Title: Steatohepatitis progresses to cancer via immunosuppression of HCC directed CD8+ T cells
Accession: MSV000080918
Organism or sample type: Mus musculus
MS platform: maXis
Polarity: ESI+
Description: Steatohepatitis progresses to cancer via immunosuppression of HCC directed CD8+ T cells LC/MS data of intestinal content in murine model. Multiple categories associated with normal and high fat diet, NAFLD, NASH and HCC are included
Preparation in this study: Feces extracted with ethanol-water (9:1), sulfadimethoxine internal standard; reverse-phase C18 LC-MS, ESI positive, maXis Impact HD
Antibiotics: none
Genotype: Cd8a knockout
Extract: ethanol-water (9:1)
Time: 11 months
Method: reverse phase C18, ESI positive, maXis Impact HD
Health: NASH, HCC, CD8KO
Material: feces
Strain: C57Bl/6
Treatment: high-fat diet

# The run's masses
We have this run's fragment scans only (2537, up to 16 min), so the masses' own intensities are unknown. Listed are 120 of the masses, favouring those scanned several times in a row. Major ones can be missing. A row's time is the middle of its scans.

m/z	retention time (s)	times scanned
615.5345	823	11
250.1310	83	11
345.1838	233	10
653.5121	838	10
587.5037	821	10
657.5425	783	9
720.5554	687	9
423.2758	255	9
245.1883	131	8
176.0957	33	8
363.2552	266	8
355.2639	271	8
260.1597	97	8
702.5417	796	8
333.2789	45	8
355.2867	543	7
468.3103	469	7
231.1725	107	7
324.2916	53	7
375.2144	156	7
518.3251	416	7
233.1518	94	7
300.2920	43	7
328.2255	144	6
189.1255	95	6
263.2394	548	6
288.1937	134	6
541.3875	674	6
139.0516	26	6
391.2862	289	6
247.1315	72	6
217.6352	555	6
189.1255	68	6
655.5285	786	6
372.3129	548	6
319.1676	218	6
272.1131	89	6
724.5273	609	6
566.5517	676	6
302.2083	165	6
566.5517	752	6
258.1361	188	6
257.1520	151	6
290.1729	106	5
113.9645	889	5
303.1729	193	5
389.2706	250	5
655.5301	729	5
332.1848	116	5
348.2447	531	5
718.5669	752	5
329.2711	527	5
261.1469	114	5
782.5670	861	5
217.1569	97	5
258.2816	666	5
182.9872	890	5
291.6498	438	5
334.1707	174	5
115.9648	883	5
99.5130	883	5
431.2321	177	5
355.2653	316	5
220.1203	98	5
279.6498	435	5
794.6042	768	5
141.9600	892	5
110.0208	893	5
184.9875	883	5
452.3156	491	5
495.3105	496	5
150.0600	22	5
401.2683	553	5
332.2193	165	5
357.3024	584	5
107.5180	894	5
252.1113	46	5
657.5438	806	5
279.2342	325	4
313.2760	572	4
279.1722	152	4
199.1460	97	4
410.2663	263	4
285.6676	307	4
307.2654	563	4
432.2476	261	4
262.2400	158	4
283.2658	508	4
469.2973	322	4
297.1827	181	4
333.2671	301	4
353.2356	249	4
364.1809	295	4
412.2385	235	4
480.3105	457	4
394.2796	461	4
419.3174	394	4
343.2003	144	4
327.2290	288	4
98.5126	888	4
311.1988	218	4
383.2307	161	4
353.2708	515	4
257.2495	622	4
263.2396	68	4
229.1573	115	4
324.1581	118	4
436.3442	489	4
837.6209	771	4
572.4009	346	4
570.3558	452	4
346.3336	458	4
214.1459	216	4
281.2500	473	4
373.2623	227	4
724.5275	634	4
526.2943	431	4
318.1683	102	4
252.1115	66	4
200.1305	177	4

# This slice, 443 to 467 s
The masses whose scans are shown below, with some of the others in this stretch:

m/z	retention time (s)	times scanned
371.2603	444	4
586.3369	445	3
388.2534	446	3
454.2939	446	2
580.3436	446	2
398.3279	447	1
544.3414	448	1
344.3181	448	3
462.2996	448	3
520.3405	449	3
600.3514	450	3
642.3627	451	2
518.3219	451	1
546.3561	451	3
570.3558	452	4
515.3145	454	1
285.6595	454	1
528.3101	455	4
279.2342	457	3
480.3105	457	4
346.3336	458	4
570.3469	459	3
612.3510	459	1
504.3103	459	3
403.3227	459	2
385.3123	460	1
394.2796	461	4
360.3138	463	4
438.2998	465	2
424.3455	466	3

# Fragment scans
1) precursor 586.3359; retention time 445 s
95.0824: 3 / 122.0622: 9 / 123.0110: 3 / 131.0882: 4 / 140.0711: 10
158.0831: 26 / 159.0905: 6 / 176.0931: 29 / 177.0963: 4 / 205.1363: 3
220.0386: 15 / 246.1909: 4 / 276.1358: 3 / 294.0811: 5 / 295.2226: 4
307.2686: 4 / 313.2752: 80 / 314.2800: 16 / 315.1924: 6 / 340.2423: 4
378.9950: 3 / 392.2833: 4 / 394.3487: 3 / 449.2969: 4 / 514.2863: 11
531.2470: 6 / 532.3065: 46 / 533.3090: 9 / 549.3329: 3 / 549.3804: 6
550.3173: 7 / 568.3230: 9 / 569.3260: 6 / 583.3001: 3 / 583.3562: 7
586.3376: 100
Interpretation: C26H53NO11P+; most likely C26H52NO11P as [M+H]+. No structure assigned. Estimated probability 0.77. Likely class: Glycerophospholipids.
Assigned peaks:
- 140.0711 = C7H10NO2+
- 158.0831 = C7H12NO3+
- 176.0931 = C7H14NO4+
- 313.2752 = C19H37O3+
- 315.1924 = C13H32O6P+
- 392.2833 = C23H38NO4+
- 394.3487 = C21H49NO3P+ (loss of C5H4O8)
- 532.3065 = C26H47NO8P+ (loss of 3 H2O)
- 550.3173 = C26H49NO9P+ (loss of 2 H2O)
- 568.3230 = C26H51NO10P+ (loss of H2O)
- 586.3376 = precursor

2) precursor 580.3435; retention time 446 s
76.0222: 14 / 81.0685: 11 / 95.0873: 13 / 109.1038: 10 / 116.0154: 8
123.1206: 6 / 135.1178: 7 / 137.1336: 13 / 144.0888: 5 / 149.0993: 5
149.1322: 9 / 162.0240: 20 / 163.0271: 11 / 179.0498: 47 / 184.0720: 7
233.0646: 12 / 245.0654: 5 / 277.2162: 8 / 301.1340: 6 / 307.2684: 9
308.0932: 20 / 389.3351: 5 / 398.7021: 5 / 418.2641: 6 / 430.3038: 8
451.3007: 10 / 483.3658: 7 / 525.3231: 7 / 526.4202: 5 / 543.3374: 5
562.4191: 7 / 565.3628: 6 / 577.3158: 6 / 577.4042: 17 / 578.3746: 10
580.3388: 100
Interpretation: Tentative composition C30H50N3O6S+. A better scan would help confirm this. Estimated probability 0.73.
Assigned peaks:
- 76.0222 = C2H6NS+
- 95.0873 = C7H11+
- 135.1178 = C10H15+
- 137.1336 = C10H17+
- 149.0993 = C7H17OS+
- 149.1322 = C11H17+
- 162.0240 = C5H8NO3S+
- 233.0646 = C13H13O2S+
- 277.2162 = C18H29O2+
- 301.1340 = C20H17N2O+
- 451.3007 = C25H43N2O3S+ (loss of C5H7NO3)
- 525.3231 = C29H49O6S+ (loss of CHN3)
- 580.3388 = precursor
Ranked candidates for C30H49N3O6S [M+H]+:
- CC(C)=CCCC(C)=CCCC(C)=CCCC(C)=CCSCC(NC(=O)CCC(N)C(=O)O)C(=O)NCC(=O)O (24%)
- CC(C)=CCCC(C)=CCCC(C)=CCCC(C)=CCNC(CCC(=O)NC(CS)C(=O)NCC(=O)O)C(=O)O (5%)
- other (71%)

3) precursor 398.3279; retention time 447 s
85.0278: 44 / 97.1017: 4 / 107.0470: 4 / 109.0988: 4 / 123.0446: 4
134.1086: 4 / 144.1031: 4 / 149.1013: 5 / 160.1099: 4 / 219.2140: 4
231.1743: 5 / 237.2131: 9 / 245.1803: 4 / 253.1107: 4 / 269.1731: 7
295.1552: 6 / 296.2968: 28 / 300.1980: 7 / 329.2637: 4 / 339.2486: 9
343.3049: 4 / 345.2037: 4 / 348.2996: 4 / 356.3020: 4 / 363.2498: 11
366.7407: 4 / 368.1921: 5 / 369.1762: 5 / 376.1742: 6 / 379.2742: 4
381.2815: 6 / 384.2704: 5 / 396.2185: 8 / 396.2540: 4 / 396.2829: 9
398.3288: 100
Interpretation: Tentative composition C23H44NO4+.

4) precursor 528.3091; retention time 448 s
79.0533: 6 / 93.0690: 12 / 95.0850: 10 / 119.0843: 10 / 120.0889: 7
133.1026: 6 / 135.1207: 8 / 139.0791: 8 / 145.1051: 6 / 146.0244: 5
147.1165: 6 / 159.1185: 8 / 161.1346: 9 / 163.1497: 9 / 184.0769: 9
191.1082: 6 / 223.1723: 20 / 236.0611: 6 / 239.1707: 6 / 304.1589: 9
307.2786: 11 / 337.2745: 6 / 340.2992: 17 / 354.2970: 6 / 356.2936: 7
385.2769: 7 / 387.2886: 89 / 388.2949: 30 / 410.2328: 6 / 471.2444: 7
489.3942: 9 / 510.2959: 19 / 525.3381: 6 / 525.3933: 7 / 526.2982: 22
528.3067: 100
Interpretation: Tentative composition C27H47NO7P+. Estimated probability 0.85. Likely class: Glycerophospholipids.
Assigned peaks:
- 79.0533 = C6H7+
- 93.0690 = C7H9+
- 95.0850 = C7H11+
- 133.1026 = C10H13+
- 147.1165 = C11H15+
- 159.1185 = C12H15+
- 161.1346 = C12H17+
- 163.1497 = C12H19+
- 184.0769 = C12H10NO+
- 191.1082 = C12H15O2+
- 223.1723 = C14H23O2+
- 337.2745 = C21H37O3+ (loss of C6H10NO4P)
- 385.2769 = C25H37O3+
- 387.2886 = C25H39O3+ (loss of C2H8NO4P)
- 510.2959 = C27H45NO6P+ (loss of H2O)
- 528.3067 = precursor

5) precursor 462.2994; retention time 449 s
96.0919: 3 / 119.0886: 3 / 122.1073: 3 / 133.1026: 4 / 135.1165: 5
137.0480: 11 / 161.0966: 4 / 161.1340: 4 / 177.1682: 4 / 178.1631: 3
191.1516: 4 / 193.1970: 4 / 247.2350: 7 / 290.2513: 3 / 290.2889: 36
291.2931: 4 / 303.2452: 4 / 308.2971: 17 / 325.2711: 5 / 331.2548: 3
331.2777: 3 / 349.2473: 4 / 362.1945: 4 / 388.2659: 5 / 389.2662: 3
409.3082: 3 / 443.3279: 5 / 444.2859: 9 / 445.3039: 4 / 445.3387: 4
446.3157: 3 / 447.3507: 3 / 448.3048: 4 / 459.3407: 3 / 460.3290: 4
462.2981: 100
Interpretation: Tentative composition C23H45NO6P+. A better scan would help confirm this.

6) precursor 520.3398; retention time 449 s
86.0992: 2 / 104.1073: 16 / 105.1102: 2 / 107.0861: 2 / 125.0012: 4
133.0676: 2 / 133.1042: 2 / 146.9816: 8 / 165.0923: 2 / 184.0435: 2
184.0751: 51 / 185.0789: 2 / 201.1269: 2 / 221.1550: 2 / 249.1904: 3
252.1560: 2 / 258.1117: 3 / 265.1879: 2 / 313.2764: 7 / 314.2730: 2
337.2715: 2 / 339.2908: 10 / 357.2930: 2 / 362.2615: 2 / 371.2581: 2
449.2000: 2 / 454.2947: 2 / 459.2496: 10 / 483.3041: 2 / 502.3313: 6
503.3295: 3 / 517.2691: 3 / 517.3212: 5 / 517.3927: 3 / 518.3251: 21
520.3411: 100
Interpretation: A weak lead: LPC 18:2, C26H50NO7P, [M+H]+. Estimated probability 0.58.
Assigned peaks:
- 104.1073 = C5H14NO+
- 125.0012 = C2H6O4P+
- 221.1550 = C14H21O2+
- 313.2764 = C19H37O3+
- 339.2908 = C21H39O3+ (loss of C5H12NO4P)
- 502.3313 = C26H49NO6P+ (loss of H2O)
- 520.3411 = precursor

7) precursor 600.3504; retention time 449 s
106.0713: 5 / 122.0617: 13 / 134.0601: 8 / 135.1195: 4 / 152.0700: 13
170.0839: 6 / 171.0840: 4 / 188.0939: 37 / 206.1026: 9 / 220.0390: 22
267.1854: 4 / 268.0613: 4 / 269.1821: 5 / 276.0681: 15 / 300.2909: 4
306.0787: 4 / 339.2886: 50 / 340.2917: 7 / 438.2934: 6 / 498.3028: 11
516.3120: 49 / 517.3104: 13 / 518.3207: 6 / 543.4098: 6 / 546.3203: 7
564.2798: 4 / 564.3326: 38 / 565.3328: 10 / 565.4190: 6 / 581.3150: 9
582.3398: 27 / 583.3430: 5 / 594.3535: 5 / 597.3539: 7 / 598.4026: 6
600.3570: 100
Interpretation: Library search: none. Formula candidates: C29H50N3O10+, score 0.22. Losses from the precursor: H2O to 582.3398, 2 H2O to 564.3326, 3 H2O to 546.3203. Fragments with one fitting formula: 122.0617 C7H8NO+.

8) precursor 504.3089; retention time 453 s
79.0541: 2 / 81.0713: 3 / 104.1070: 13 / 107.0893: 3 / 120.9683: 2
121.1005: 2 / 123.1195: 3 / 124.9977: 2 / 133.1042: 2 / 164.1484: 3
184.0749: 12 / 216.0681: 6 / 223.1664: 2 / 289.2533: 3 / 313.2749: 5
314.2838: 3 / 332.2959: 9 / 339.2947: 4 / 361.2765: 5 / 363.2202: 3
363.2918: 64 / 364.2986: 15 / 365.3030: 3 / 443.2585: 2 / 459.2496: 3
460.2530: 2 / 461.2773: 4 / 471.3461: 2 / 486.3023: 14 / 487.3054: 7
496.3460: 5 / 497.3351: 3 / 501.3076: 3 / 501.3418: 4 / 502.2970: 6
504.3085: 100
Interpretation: Tentative composition C25H47NO7P+. Estimated probability 0.79. Likely class: Glycerophospholipids.
Assigned peaks:
- 81.0713 = C6H9+
- 104.1070 = C5H14NO+
- 216.0681 = C12H10NO3+
- 289.2533 = C20H33O+
- 313.2749 = C19H37O3+ (loss of C6H10NO4P)
- 314.2838 = C22H36N+
- 332.2959 = C22H38NO+ (loss of C3H9O6P)
- 361.2765 = C23H37O3+
- 363.2918 = C23H39O3+ (loss of C2H8NO4P)
- 364.2986 = C19H43NO3P+ (loss of C6H4O4)
- 459.2496 = C23H40O7P+ (loss of C2H7N)
- 486.3023 = C25H45NO6P+ (loss of H2O)
- 504.3085 = precursor

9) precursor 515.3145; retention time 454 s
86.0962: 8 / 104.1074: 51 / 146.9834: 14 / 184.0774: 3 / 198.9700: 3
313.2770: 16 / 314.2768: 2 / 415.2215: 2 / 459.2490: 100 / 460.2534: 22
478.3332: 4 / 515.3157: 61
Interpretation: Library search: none. No formula scored well. Fragments with one fitting formula: 104.1074 C5H14NO+, 86.0962 C5H12N+. Often a marker: 104.1074 (choline); isomers are possible.

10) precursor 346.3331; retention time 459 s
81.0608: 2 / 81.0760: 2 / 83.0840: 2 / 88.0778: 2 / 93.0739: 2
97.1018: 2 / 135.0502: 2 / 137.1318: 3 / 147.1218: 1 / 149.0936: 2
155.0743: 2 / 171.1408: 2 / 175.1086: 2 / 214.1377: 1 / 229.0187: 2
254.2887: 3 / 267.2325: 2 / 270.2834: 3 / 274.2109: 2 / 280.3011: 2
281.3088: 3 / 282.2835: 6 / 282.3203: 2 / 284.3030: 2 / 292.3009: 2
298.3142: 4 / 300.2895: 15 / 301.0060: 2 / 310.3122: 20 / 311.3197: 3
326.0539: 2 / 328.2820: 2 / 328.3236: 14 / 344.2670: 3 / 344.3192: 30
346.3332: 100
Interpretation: C20H44NO3+; most likely C20H43NO3 as [M+H]+. No structure assigned. Estimated probability 0.92.
Assigned peaks:
- 97.1018 = C7H13+
- 137.1318 = C10H17+
- 280.3011 = C19H38N+
- 292.3009 = C20H38N+ (loss of 3 H2O)
- 298.3142 = C19H40NO+ (loss of CH4O2)
- 300.2895 = C18H38NO2+ (loss of C2H6O)
- 310.3122 = C20H40NO+ (loss of 2 H2O)
- 328.3236 = C20H42NO2+ (loss of H2O)
- 346.3332 = precursor

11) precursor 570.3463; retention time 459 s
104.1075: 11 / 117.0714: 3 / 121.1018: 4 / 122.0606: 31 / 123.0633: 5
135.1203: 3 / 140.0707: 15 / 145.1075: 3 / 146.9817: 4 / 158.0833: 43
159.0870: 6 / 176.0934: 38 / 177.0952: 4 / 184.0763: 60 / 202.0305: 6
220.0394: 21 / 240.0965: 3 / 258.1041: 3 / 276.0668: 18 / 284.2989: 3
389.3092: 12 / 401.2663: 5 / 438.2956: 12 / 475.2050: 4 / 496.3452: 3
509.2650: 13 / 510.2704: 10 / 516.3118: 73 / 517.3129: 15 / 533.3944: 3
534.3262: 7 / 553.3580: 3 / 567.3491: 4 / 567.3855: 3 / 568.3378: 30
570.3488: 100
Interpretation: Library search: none. Formula candidates: C30H52NO7S+, score 0.18; C26H52NO12+, score 0.09. Losses from the precursor: 3 H2O to 516.3118. Fragments with one fitting formula: 104.1075 C5H14NO+.

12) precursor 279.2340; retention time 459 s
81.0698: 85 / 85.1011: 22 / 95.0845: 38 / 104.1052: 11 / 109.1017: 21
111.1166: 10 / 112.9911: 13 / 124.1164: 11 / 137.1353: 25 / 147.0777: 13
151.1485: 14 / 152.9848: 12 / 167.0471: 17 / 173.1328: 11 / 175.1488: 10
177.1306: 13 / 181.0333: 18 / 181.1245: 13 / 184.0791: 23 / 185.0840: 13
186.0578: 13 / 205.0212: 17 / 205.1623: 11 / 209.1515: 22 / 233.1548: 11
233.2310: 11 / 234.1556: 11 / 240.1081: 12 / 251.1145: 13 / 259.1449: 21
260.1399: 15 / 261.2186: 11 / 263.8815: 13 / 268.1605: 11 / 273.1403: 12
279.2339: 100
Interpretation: Tentative composition C18H31O2+. Much of the strong signal is not assigned to this ion.

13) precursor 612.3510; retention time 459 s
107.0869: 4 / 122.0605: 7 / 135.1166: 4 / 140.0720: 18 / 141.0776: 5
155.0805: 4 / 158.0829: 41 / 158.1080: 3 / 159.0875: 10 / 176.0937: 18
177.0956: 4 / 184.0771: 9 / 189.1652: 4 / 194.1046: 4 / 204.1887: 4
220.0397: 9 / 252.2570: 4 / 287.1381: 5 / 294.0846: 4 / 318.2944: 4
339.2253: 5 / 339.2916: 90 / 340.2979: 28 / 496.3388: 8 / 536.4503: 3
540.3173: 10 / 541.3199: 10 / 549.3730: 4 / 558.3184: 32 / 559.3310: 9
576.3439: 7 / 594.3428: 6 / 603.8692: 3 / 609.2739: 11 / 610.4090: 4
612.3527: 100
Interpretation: Tentative composition C28H55NO11P+. Estimated probability 0.71.
Assigned peaks:
- 107.0869 = C8H11+
- 122.0605 = C7H8NO+
- 135.1166 = C10H15+
- 140.0720 = C7H10NO2+
- 158.0829 = C7H12NO3+
- 176.0937 = C7H14NO4+
- 184.0771 = C12H10NO+
- 189.1652 = C14H21+
- 194.1046 = C7H16NO5+
- 339.2916 = C21H39O3+
- 496.3388 = C24H51NO7P+ (loss of C4H4O4)
- 594.3428 = C28H53NO10P+ (loss of H2O)
- 612.3527 = precursor

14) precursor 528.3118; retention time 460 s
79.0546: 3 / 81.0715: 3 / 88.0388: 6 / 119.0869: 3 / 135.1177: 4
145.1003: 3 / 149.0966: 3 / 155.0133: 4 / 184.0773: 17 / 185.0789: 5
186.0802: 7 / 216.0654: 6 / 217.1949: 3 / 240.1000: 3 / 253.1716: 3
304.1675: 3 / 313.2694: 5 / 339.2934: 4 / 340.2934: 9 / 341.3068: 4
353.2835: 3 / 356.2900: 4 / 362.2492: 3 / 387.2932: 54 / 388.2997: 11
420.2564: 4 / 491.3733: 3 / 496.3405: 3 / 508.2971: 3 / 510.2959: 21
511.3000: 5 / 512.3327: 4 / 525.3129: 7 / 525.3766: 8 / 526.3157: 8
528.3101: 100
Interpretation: Tentative composition C27H47NO7P+. Estimated probability 0.65. Likely class: Glycerophospholipids.
Assigned peaks:
- 79.0546 = C6H7+
- 81.0715 = C6H9+
- 88.0388 = C3H6NO2+
- 119.0869 = C9H11+
- 135.1177 = C10H15+
- 149.0966 = C10H13O+
- 184.0773 = C12H10NO+
- 217.1949 = C16H25+
- 240.1000 = C8H19NO5P+
- 304.1675 = C14H27NO4P+
- 341.3068 = C21H41O3+ (loss of C6H6NO4P)
- 387.2932 = C25H39O3+ (loss of C2H8NO4P)
- 388.2997 = C21H43NO3P+ (loss of C6H4O4)
- 510.2959 = C27H45NO6P+ (loss of H2O)
- 528.3101 = precursor

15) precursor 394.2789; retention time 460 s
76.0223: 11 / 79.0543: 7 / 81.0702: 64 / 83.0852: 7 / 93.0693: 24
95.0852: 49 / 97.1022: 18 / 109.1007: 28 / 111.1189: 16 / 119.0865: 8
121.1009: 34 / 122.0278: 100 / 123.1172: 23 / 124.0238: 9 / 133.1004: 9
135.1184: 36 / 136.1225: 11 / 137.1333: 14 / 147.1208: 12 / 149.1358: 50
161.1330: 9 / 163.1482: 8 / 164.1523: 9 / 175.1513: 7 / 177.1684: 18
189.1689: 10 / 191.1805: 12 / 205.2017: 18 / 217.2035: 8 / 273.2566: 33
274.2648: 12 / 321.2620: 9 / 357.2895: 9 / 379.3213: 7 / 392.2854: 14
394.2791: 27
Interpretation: [M+H]+ of C23H39NO2S; best candidate, uncertain: S-geranylgeranyl-cysteine, CC(C)=CCCC(C)=CCCC(C)=CCCC(C)=CCSCC(N)C(=O)O. Estimated probability 0.55. Likely class: Prenol lipids.
Assigned peaks:
- 76.0223 = C2H6NS+
- 79.0543 = C6H7+
- 81.0702 = C6H9+
- 83.0852 = C6H11+
- 93.0693 = C7H9+
- 95.0852 = C7H11+
- 97.1022 = C7H13+
- 109.1007 = C8H13+
- 119.0865 = C9H11+
- 121.1009 = C9H13+
- 122.0278 = C3H8NO2S+
- 123.1172 = C9H15+
- 133.1004 = C10H13+
- 135.1184 = C10H15+
- 137.1333 = C10H17+
- 147.1208 = C8H19S+
- 161.1330 = C12H17+
- 163.1482 = C12H19+
- 175.1513 = C10H23S+
- 189.1689 = C11H25S+
- 191.1805 = C14H23+
- 273.2566 = C20H33+ (loss of C3H7NO2S)
- 321.2620 = C21H37S+ (loss of C2H3NO2)
- 394.2791 = precursor
Ranked candidates for C23H39NO2S [M+H]+:
- S-geranylgeranyl-cysteine, CC(C)=CCCC(C)=CCCC(C)=CCCC(C)=CCSCC(N)C(=O)O (55%)
- CC(C)=CCCC(C)=CCC(C=C(C)CCC=C(C)C)SCC(N)C(=O)O (6%)
- CC(C)=CCCC(C)=CCCC(C)=CCCC(C)=CCNC(CS)C(=O)O (5%)
- CC(C)=CCCC(C)=CCCC(C)=CCCC(C)=CCOC(=O)C(N)CS (3%)
- other (31%)

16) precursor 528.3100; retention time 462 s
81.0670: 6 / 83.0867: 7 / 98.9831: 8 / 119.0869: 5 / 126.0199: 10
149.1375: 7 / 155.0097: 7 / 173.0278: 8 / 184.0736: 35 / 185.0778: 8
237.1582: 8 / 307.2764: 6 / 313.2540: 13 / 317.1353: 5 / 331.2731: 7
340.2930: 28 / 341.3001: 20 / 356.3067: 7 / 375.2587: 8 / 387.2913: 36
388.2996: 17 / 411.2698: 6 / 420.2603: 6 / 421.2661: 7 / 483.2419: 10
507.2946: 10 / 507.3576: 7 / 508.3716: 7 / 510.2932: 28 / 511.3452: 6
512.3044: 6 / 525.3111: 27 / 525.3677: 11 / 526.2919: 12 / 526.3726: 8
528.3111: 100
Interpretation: Tentative composition C27H47NO7P+. Estimated probability 0.58.
Assigned peaks:
- 83.0867 = C6H11+
- 119.0869 = C9H11+
- 126.0199 = C5H4NO3+
- 155.0097 = C3H8O5P+
- 184.0736 = C5H15NO4P+
- 313.2540 = C22H33O+
- 387.2913 = C25H39O3+ (loss of C2H8NO4P)
- 388.2996 = C21H43NO3P+ (loss of C6H4O4)
- 411.2698 = C23H40O4P+ (loss of C4H7NO3)
- 528.3111 = precursor

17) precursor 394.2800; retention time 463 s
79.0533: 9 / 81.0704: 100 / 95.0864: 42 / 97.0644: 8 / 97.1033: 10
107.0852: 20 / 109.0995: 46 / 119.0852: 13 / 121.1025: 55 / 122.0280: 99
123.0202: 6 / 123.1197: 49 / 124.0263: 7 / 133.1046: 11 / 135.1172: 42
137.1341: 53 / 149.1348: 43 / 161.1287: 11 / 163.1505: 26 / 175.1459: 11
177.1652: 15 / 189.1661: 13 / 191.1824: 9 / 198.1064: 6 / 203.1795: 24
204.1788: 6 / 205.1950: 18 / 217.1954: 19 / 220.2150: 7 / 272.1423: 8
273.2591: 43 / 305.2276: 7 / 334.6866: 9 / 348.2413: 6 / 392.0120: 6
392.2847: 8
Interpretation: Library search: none. No formula scored well. Fragments with one fitting formula: 137.1341 C10H17+, 121.1025 C9H13+, 95.0864 C7H11+, 81.0704 C6H9+.

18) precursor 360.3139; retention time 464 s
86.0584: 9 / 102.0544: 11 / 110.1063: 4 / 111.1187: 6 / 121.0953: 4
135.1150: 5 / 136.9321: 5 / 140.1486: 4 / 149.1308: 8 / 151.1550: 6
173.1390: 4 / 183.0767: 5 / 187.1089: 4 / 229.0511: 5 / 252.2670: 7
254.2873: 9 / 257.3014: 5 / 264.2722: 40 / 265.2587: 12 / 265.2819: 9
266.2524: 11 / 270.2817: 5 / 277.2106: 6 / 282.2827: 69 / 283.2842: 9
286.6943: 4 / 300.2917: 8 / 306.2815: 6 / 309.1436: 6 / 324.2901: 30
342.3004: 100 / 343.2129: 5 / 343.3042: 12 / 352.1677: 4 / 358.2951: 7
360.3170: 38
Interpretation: A weak lead: Cer 20:0;O3, C20H41NO4, [M+H]+. A better scan would help confirm this. Estimated probability 0.54.
Assigned peaks:
- 102.0544 = C4H8NO2+
- 111.1187 = C8H15+
- 254.2873 = C17H36N+ (loss of C3H6O4)
- 270.2817 = C17H36NO+ (loss of C3H6O3)
- 282.2827 = C18H36NO+ (loss of C2H6O3)
- 300.2917 = C18H38NO2+ (loss of C2H4O2)
- 306.2815 = C20H36NO+ (loss of 3 H2O)
- 324.2901 = C20H38NO2+ (loss of 2 H2O)
- 342.3004 = C20H40NO3+ (loss of H2O)

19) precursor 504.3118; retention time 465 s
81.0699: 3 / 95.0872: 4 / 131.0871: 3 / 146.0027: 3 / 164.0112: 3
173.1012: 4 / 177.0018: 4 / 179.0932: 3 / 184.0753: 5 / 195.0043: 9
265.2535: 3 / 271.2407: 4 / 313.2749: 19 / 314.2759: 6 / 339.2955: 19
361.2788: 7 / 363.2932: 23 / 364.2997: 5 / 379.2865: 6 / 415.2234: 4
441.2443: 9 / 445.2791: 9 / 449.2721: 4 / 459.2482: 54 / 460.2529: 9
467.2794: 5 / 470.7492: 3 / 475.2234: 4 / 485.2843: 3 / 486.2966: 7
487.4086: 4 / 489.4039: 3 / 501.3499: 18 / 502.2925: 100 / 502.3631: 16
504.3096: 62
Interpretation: Tentative composition C25H47NO7P+. A better scan would help confirm this.

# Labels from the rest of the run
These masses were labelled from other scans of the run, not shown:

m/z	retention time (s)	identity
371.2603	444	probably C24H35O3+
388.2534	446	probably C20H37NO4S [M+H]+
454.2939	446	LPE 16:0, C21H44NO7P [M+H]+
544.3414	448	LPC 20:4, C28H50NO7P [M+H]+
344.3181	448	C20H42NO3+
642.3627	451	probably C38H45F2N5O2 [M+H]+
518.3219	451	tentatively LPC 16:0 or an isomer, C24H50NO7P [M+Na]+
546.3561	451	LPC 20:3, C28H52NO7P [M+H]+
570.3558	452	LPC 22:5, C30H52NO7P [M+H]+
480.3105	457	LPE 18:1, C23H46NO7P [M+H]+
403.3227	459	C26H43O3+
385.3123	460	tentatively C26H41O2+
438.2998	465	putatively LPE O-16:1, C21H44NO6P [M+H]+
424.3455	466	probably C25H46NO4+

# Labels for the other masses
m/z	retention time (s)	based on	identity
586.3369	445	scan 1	probably C26H52NO11P [M+H]+
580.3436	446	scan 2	tentatively C30H50N3O6S+
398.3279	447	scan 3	tentatively C23H44NO4+
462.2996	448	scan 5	tentatively C23H45NO6P+
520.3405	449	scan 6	tentatively LPC 18:2, C26H50NO7P [M+H]+
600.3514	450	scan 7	not assigned
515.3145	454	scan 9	not assigned
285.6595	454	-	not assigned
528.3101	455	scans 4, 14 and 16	tentatively C27H47NO7P+
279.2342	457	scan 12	tentatively C18H31O2+ (the spectrum may be mixed)
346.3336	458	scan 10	probably C20H43NO3 [M+H]+
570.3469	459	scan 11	not assigned
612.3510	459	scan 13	tentatively C28H55NO11P+
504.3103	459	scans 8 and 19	tentatively C25H47NO7P+
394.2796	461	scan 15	tentatively S-geranylgeranyl-cysteine, C23H39NO2S [M+H]+
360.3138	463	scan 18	tentatively Cer 20:0;O3, C20H41NO4 [M+H]+